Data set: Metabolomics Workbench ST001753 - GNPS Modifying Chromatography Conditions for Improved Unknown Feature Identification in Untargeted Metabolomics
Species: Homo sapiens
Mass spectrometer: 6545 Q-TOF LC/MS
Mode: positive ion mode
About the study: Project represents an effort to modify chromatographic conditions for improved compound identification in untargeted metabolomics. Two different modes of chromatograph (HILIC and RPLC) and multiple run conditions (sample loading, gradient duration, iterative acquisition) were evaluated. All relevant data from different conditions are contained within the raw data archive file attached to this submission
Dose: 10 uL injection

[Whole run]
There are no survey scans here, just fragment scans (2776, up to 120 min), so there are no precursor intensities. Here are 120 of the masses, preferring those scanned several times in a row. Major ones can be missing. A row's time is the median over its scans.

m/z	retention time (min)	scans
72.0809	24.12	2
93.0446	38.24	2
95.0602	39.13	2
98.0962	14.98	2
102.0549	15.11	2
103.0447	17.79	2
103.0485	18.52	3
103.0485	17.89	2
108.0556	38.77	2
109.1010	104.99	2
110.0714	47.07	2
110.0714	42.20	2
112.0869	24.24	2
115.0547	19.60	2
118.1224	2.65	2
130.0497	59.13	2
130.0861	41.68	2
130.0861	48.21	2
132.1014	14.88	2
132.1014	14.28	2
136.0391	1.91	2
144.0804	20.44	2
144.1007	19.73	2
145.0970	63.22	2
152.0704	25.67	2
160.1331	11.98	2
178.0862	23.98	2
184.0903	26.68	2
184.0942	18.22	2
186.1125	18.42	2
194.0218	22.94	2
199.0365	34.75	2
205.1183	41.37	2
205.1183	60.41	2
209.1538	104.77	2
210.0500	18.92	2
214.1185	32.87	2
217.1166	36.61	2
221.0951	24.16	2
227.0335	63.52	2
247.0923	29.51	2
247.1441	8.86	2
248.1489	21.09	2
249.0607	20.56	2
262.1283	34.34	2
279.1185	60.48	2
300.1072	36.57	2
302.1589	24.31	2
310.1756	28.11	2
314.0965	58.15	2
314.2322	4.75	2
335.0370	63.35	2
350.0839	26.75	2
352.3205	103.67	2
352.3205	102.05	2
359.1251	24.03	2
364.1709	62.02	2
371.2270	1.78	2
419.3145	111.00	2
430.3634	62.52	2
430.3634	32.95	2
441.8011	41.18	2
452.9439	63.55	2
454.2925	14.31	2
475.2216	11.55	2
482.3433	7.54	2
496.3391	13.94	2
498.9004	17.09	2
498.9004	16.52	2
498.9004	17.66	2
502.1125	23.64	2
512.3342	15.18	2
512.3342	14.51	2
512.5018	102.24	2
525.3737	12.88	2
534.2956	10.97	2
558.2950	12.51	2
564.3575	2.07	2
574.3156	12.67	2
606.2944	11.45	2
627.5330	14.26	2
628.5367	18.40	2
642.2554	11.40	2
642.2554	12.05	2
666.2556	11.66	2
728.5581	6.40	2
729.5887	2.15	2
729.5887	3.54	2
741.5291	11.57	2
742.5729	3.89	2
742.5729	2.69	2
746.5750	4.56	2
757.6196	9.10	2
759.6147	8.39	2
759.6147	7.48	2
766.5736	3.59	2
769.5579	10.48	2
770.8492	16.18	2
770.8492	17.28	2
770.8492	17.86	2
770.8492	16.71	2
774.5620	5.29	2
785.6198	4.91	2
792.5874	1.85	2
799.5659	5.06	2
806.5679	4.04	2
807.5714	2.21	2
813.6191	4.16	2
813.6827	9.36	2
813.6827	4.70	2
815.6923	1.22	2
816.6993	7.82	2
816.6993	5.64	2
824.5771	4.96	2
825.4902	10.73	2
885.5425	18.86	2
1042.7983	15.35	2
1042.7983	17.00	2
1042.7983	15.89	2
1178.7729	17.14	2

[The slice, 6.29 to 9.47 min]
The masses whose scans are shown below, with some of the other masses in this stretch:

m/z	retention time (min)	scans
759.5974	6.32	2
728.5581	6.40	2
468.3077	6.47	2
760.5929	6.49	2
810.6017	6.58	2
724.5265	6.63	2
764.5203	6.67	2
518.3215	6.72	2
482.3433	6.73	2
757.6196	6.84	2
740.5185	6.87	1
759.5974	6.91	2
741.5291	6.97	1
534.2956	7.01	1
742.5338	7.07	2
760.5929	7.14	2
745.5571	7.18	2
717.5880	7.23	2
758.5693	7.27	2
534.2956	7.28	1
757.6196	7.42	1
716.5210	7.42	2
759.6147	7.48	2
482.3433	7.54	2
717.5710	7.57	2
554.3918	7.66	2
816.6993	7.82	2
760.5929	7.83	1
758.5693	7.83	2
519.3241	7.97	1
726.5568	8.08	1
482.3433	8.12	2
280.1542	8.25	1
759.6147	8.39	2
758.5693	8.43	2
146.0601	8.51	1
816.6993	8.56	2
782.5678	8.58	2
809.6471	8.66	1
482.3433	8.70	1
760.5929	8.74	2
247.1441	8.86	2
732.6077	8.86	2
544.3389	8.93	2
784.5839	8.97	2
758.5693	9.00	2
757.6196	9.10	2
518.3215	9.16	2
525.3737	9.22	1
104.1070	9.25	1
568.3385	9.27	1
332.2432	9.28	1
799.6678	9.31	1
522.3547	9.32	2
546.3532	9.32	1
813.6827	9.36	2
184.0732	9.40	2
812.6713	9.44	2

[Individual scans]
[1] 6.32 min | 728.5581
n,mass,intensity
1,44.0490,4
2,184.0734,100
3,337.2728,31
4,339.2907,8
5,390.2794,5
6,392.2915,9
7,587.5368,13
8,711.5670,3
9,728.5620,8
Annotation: The ion is C41H79NO7P+. Estimated probability 1.00. Likely class: Glycerophospholipids.
Peak assignments: 44.0490 C2H6N+; 184.0734 C5H15NO4P+; 337.2728 C21H37O3+; 390.2794 C27H36NO+; 392.2915 C20H43NO4P+; 587.5368 C39H71O3+; 728.5620 precursor

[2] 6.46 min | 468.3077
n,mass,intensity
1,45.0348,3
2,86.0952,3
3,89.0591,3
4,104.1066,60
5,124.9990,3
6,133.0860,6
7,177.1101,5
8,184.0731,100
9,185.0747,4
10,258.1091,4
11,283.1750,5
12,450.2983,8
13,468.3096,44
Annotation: Fragments are those of a lysophosphatidylcholine. Mass fits LPC 14:0, C22H46NO7P, as [M+H]+. Branching and the place of the chain on the backbone are not determined.
Peak assignments: 104.1066 C5H14NO+; 133.0860 C6H13O3+; 184.0731 C5H15NO4P+; 450.2983 C22H45NO6P+ loss of H2O; 468.3096 precursor

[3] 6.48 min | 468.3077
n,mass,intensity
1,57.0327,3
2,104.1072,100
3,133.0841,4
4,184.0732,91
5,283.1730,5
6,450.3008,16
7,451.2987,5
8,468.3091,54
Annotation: Fragments are those of a lysophosphatidylcholine. Mass fits LPC 14:0, C22H46NO7P, as [M+H]+. Branching and the place of the chain on the backbone are not determined.
Peak assignments: 104.1072 C5H14NO+; 184.0732 C5H15NO4P+; 468.3091 precursor

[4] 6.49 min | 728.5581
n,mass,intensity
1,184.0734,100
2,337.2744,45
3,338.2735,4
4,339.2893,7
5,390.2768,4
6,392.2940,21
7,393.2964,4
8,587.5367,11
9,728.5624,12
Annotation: The ion is C41H79NO7P+. Estimated probability 1.00. Likely class: Glycerophospholipids.
Peak assignments: 184.0734 C5H15NO4P+; 337.2744 C21H37O3+; 339.2893 C21H39O3+; 390.2768 C20H41NO4P+; 392.2940 C27H38NO+; 587.5367 C39H71O3+; 728.5624 precursor

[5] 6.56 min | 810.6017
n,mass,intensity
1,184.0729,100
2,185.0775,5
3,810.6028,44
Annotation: C46H85NO8P+; most likely C46H84NO8P as [M+H]+. No structure assigned. Estimated probability 0.97. Likely class: Glycerophospholipids.
Peak assignments: 184.0729 C5H15NO4P+; 810.6028 precursor

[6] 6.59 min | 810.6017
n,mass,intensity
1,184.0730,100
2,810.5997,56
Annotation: Fragments are those of a phosphatidylcholine. Mass fits PC 38:4, C46H84NO8P, as [M+H]+. Sum composition; the individual chains are not resolved.
Peak assignments: 184.0730 C5H15NO4P+; 810.5997 precursor

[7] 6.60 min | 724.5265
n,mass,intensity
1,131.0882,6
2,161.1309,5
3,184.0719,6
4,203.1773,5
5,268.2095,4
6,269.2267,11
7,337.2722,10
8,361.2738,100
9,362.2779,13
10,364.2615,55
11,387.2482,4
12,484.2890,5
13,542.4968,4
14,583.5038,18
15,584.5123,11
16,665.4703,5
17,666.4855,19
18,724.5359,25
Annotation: The ion is C41H75NO7P+. Estimated probability 1.00. Likely class: Glycerophospholipids.
Peak assignments: 269.2267 C20H29+; 337.2722 C21H37O3+; 361.2738 C23H37O3+; 666.4855 C38H69NO6P+ loss of C3H6O

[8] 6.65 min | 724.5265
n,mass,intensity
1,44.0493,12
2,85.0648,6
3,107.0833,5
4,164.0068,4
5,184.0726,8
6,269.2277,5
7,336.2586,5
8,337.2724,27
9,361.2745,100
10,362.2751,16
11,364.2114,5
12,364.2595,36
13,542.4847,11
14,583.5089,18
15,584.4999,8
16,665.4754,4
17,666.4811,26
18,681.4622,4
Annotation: The ion is C41H75NO7P+. Estimated probability 0.99. Likely class: Glycerophospholipids.
Peak assignments: 44.0493 C2H6N+; 85.0648 C5H9O+; 184.0726 C5H15NO4P+; 337.2724 C21H37O3+; 361.2745 C23H37O3+; 364.2595 C18H39NO4P+; 583.5089 C39H67O3+

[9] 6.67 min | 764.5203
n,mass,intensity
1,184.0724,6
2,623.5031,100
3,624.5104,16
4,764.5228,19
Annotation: The ion is C43H75NO8P+. Estimated probability 0.98. Likely class: Glycerophospholipids.
Peak assignments: 184.0724 C5H15NO4P+; 623.5031 C41H67O4+; 624.5104 C37H71NO4P+; 764.5228 precursor

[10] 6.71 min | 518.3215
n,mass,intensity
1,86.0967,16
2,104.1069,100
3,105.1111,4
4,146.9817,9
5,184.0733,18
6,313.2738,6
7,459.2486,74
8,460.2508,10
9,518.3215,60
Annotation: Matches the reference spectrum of LPC 16:0: C24H50NO7P, ion [M+Na]+. Class: lysophosphatidylcholine.
Peak assignments: 86.0967 C5H12N+; 104.1069 C5H14NO+; 146.9817 C2H5NaO4P+; 313.2738 C19H37O3+; 459.2486 C21H41NaO7P+ loss of C3H9N; 518.3215 precursor

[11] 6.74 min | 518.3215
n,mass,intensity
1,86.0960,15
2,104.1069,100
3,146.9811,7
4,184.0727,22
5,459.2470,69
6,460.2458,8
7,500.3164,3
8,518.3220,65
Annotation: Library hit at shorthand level: LPC 16:0 | C24H50NO7P | [M+Na]+. The spectrum gives chain length, not branching or attachment site. Compound class: lysophosphatidylcholine.
Peak assignments: 86.0960 C5H12N+; 104.1069 C5H14NO+; 146.9811 C2H5NaO4P+; 459.2470 C21H41NaO7P+ loss of C3H9N; 518.3220 precursor

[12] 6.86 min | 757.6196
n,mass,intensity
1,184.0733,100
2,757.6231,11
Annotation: [M+H]+ of SM 38:2;O2, C43H85N2O6P. Estimated probability 0.93.
Peak assignments: 184.0733 C5H15NO4P+; 757.6231 precursor

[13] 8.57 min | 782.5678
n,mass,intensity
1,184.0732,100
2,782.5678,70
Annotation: C44H81NO8P+; most likely C44H80NO8P as [M+H]+. No structure assigned. Estimated probability 0.92. Likely class: Glycerophospholipids.
Peak assignments: 184.0732 C5H15NO4P+; 782.5678 precursor

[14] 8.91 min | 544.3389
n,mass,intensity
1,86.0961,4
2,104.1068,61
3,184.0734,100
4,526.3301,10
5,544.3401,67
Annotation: Fragments are those of a lysophosphatidylcholine. Mass fits LPC 20:4, C28H50NO7P, as [M+H]+.
Peak assignments: 86.0961 C5H12N+; 104.1068 C5H14NO+; 184.0734 C5H15NO4P+; 526.3301 C28H49NO6P+ loss of H2O; 544.3401 precursor

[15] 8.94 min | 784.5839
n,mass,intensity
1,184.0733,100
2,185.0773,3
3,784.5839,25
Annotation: C44H83NO8P+; most likely C44H82NO8P as [M+H]+. No structure assigned. Estimated probability 0.94. Likely class: Glycerophospholipids.
Peak assignments: 184.0733 C5H15NO4P+; 784.5839 precursor

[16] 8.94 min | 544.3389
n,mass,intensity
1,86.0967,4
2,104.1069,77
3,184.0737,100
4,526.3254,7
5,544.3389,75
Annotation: lysophosphatidylcholine; LPC 20:4; C28H50NO7P; [M+H]+. Double-bond position and branching are not determined.
Peak assignments: 86.0967 C5H12N+; 104.1069 C5H14NO+; 184.0737 C5H15NO4P+; 544.3389 precursor

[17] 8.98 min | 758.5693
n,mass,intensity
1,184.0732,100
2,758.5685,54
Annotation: C42H81NO8P+; most likely C42H80NO8P as [M+H]+. No structure assigned. Estimated probability 0.97. Likely class: Glycerophospholipids.
Peak assignments: 184.0732 C5H15NO4P+; 758.5685 precursor

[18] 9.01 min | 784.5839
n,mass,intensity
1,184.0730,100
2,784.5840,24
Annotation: C44H83NO8P+; most likely C44H82NO8P as [M+H]+. No structure assigned. Estimated probability 0.94. Likely class: Glycerophospholipids.
Peak assignments: 184.0730 C5H15NO4P+; 784.5840 precursor

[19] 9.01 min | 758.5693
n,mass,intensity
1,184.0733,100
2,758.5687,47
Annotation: C42H81NO8P+; most likely C42H80NO8P as [M+H]+. No structure assigned. Estimated probability 0.94. Likely class: Glycerophospholipids.
Peak assignments: 184.0733 C5H15NO4P+; 758.5687 precursor

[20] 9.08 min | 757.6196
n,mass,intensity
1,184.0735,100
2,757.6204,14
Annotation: [M+H]+ of SM 38:2;O2, C43H85N2O6P. Estimated probability 0.93.
Peak assignments: 184.0735 C5H15NO4P+; 757.6204 precursor

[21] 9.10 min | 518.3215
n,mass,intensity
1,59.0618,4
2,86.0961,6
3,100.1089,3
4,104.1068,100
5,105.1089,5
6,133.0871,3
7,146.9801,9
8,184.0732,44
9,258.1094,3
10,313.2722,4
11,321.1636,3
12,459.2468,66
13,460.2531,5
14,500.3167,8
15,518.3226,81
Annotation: Level 3: C24H50NO7P | [M+Na]+ | LPC 16:0 or isomer. Branching and the place of the chain on the backbone are not determined. Compound class: lysophosphatidylcholine.
Peak assignments: 86.0961 C5H12N+; 104.1068 C5H14NO+; 313.2722 C19H37O3+; 459.2468 C21H41NaO7P+ loss of C3H9N; 518.3226 precursor

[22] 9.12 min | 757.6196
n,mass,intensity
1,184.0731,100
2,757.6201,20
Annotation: [M+H]+ of SM 38:2;O2, C43H85N2O6P. Estimated probability 0.93.
Peak assignments: 184.0731 C5H15NO4P+; 757.6201 precursor

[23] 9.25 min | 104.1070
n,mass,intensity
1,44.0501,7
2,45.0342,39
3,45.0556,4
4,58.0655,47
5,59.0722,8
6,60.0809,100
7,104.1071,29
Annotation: [M]+ of Choline (C5H14NO); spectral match. C(O)C[N+](C)(C)C. Belongs to Organic nitrogen compounds / Organonitrogen compounds.
Peak assignments: 44.0501 C2H6N+ loss of C3H8O; 45.0342 C2H5O+ loss of C3H9N; 58.0655 C3H8N+ dimethyliminium; 60.0809 C3H10N+ protonated trimethylamine; 104.1071 precursor

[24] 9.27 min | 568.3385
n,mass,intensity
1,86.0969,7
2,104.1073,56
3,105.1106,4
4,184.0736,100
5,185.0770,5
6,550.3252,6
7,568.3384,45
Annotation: [M+H]+ of LPC 22:6, C30H50NO7P (rule-based lipid annotation). The chain is known only by its carbons and double bonds.
Peak assignments: 86.0969 C5H12N+; 104.1073 C5H14NO+; 184.0736 C5H15NO4P+; 568.3384 precursor

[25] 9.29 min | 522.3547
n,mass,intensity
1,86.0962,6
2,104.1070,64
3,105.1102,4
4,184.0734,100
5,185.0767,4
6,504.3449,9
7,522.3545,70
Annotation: [M+H]+ of LPC 18:1, C26H52NO7P (rule-based lipid annotation). Double-bond position and branching are not determined.
Peak assignments: 86.0962 C5H12N+; 104.1070 C5H14NO+; 184.0734 C5H15NO4P+; 504.3449 C26H51NO6P+ loss of H2O; 522.3545 precursor

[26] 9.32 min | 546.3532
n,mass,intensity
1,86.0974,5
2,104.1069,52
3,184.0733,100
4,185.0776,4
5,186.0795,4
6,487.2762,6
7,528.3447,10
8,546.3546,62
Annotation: LPC 20:3, C28H52NO7P, [M+H]+; lysophosphatidylcholine by its class-specific fragments.
Peak assignments: 104.1069 C5H14NO+; 184.0733 C5H15NO4P+; 528.3447 C28H51NO6P+ loss of H2O; 546.3546 precursor

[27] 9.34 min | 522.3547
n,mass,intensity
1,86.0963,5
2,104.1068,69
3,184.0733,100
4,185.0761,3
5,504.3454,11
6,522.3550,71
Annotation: LPC 18:1, C26H52NO7P, [M+H]+; lysophosphatidylcholine by its class-specific fragments. The chain is known only by its carbons and double bonds.
Peak assignments: 86.0963 C5H12N+; 104.1068 C5H14NO+; 184.0733 C5H15NO4P+; 504.3454 C26H51NO6P+ loss of H2O; 522.3550 precursor

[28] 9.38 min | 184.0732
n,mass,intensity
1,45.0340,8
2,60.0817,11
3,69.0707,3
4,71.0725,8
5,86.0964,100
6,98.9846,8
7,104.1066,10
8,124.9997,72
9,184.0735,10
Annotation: The ion is C5H15NO4P+. Possibly formed in the source. Estimated probability 1.00.
Peak assignments: 45.0340 C2H5O+; 86.0964 C5H12N+ loss of H3PO4; 98.9846 H4O4P+ loss of C5H11N; 104.1066 C5H14NO+ loss of HPO3; 124.9997 C2H6O4P+ loss of C3H9N; 184.0735 precursor

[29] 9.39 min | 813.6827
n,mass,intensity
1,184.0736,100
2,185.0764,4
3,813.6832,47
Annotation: C47H94N2O6P+; most likely C47H93N2O6P as [M+H]+. No structure assigned. Estimated probability 0.97. Likely class: Sphingolipids.
Peak assignments: 184.0736 C5H15NO4P+; 813.6832 precursor

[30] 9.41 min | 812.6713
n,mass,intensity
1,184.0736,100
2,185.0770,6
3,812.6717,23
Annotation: [M+H]+ of SM 42:3;O2, C47H91N2O6P. What was isolated is the M+1 isotope of that ion. Estimated probability 0.92.

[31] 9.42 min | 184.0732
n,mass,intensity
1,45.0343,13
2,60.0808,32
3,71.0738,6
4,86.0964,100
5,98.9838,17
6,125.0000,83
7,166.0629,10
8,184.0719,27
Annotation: The ion is C5H15NO4P+. Possibly formed in the source. Estimated probability 1.00.
Peak assignments: 45.0343 C2H5O+; 60.0808 C3H10N+; 86.0964 C5H12N+ loss of H3PO4; 98.9838 H4O4P+ loss of C5H11N; 125.0000 C2H6O4P+ loss of C3H9N; 166.0629 C5H13NO3P+ loss of H2O; 184.0719 precursor

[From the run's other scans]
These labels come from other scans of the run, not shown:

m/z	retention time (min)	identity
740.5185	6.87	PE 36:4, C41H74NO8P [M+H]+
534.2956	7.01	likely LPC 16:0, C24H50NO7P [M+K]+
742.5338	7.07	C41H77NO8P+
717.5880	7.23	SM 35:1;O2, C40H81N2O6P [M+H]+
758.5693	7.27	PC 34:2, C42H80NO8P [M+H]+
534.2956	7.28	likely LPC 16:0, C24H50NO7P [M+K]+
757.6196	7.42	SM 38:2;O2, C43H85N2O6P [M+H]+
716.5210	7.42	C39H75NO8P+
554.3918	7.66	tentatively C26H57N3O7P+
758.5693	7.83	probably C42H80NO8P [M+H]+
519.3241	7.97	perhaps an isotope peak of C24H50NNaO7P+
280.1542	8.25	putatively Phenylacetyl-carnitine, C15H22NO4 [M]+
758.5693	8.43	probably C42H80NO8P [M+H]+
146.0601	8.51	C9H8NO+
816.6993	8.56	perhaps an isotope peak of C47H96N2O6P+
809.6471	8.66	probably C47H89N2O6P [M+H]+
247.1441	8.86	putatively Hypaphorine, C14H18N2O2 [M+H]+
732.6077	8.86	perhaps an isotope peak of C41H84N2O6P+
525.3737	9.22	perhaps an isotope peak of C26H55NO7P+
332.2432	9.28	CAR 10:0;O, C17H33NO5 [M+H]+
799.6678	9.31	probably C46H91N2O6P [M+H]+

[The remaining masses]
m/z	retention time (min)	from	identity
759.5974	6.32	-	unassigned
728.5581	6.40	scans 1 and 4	C41H79NO7P+
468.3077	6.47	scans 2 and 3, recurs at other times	LPC 14:0, C22H46NO7P [M+H]+ (perhaps background, or a peak's tail)
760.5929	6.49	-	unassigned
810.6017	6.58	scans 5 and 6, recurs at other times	PC 38:4, C46H84NO8P [M+H]+ (perhaps background, or a peak's tail)
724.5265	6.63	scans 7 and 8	C41H75NO7P+
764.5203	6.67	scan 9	C43H75NO8P+
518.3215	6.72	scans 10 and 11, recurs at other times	putatively LPC 16:0, C24H50NO7P [M+Na]+ (perhaps background, or a peak's tail)
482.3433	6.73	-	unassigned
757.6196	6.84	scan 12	SM 38:2;O2, C43H85N2O6P [M+H]+
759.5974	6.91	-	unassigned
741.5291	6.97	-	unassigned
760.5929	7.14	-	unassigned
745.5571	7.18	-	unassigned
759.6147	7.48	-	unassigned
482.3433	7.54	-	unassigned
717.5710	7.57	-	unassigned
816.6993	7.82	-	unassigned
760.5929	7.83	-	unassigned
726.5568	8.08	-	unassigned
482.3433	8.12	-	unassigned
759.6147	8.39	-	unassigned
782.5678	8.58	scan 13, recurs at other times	probably C44H80NO8P [M+H]+ (perhaps background, or a peak's tail)
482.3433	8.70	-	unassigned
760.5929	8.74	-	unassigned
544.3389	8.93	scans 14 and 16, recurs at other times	LPC 20:4, C28H50NO7P [M+H]+ (perhaps background, or a peak's tail)
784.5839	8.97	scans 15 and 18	probably C44H82NO8P [M+H]+
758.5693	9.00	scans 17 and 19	probably C42H80NO8P [M+H]+
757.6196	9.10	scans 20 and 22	SM 38:2;O2, C43H85N2O6P [M+H]+
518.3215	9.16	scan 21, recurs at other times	tentatively LPC 16:0 or an isomer, C24H50NO7P [M+Na]+ (perhaps background, or a peak's tail)
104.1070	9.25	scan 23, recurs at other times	putatively Choline, C5H14NO [M]+ (perhaps background, or a peak's tail)
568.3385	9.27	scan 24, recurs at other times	LPC 22:6, C30H50NO7P [M+H]+ (perhaps background, or a peak's tail)
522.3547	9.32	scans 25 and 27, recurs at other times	LPC 18:1, C26H52NO7P [M+H]+ (perhaps background, or a peak's tail)
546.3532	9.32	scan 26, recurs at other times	LPC 20:3, C28H52NO7P [M+H]+ (perhaps background, or a peak's tail)
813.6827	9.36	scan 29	probably C47H93N2O6P [M+H]+
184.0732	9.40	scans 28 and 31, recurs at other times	C5H15NO4P+ (perhaps background, or a peak's tail)
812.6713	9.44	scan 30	perhaps an isotope peak of C47H92N2O6P+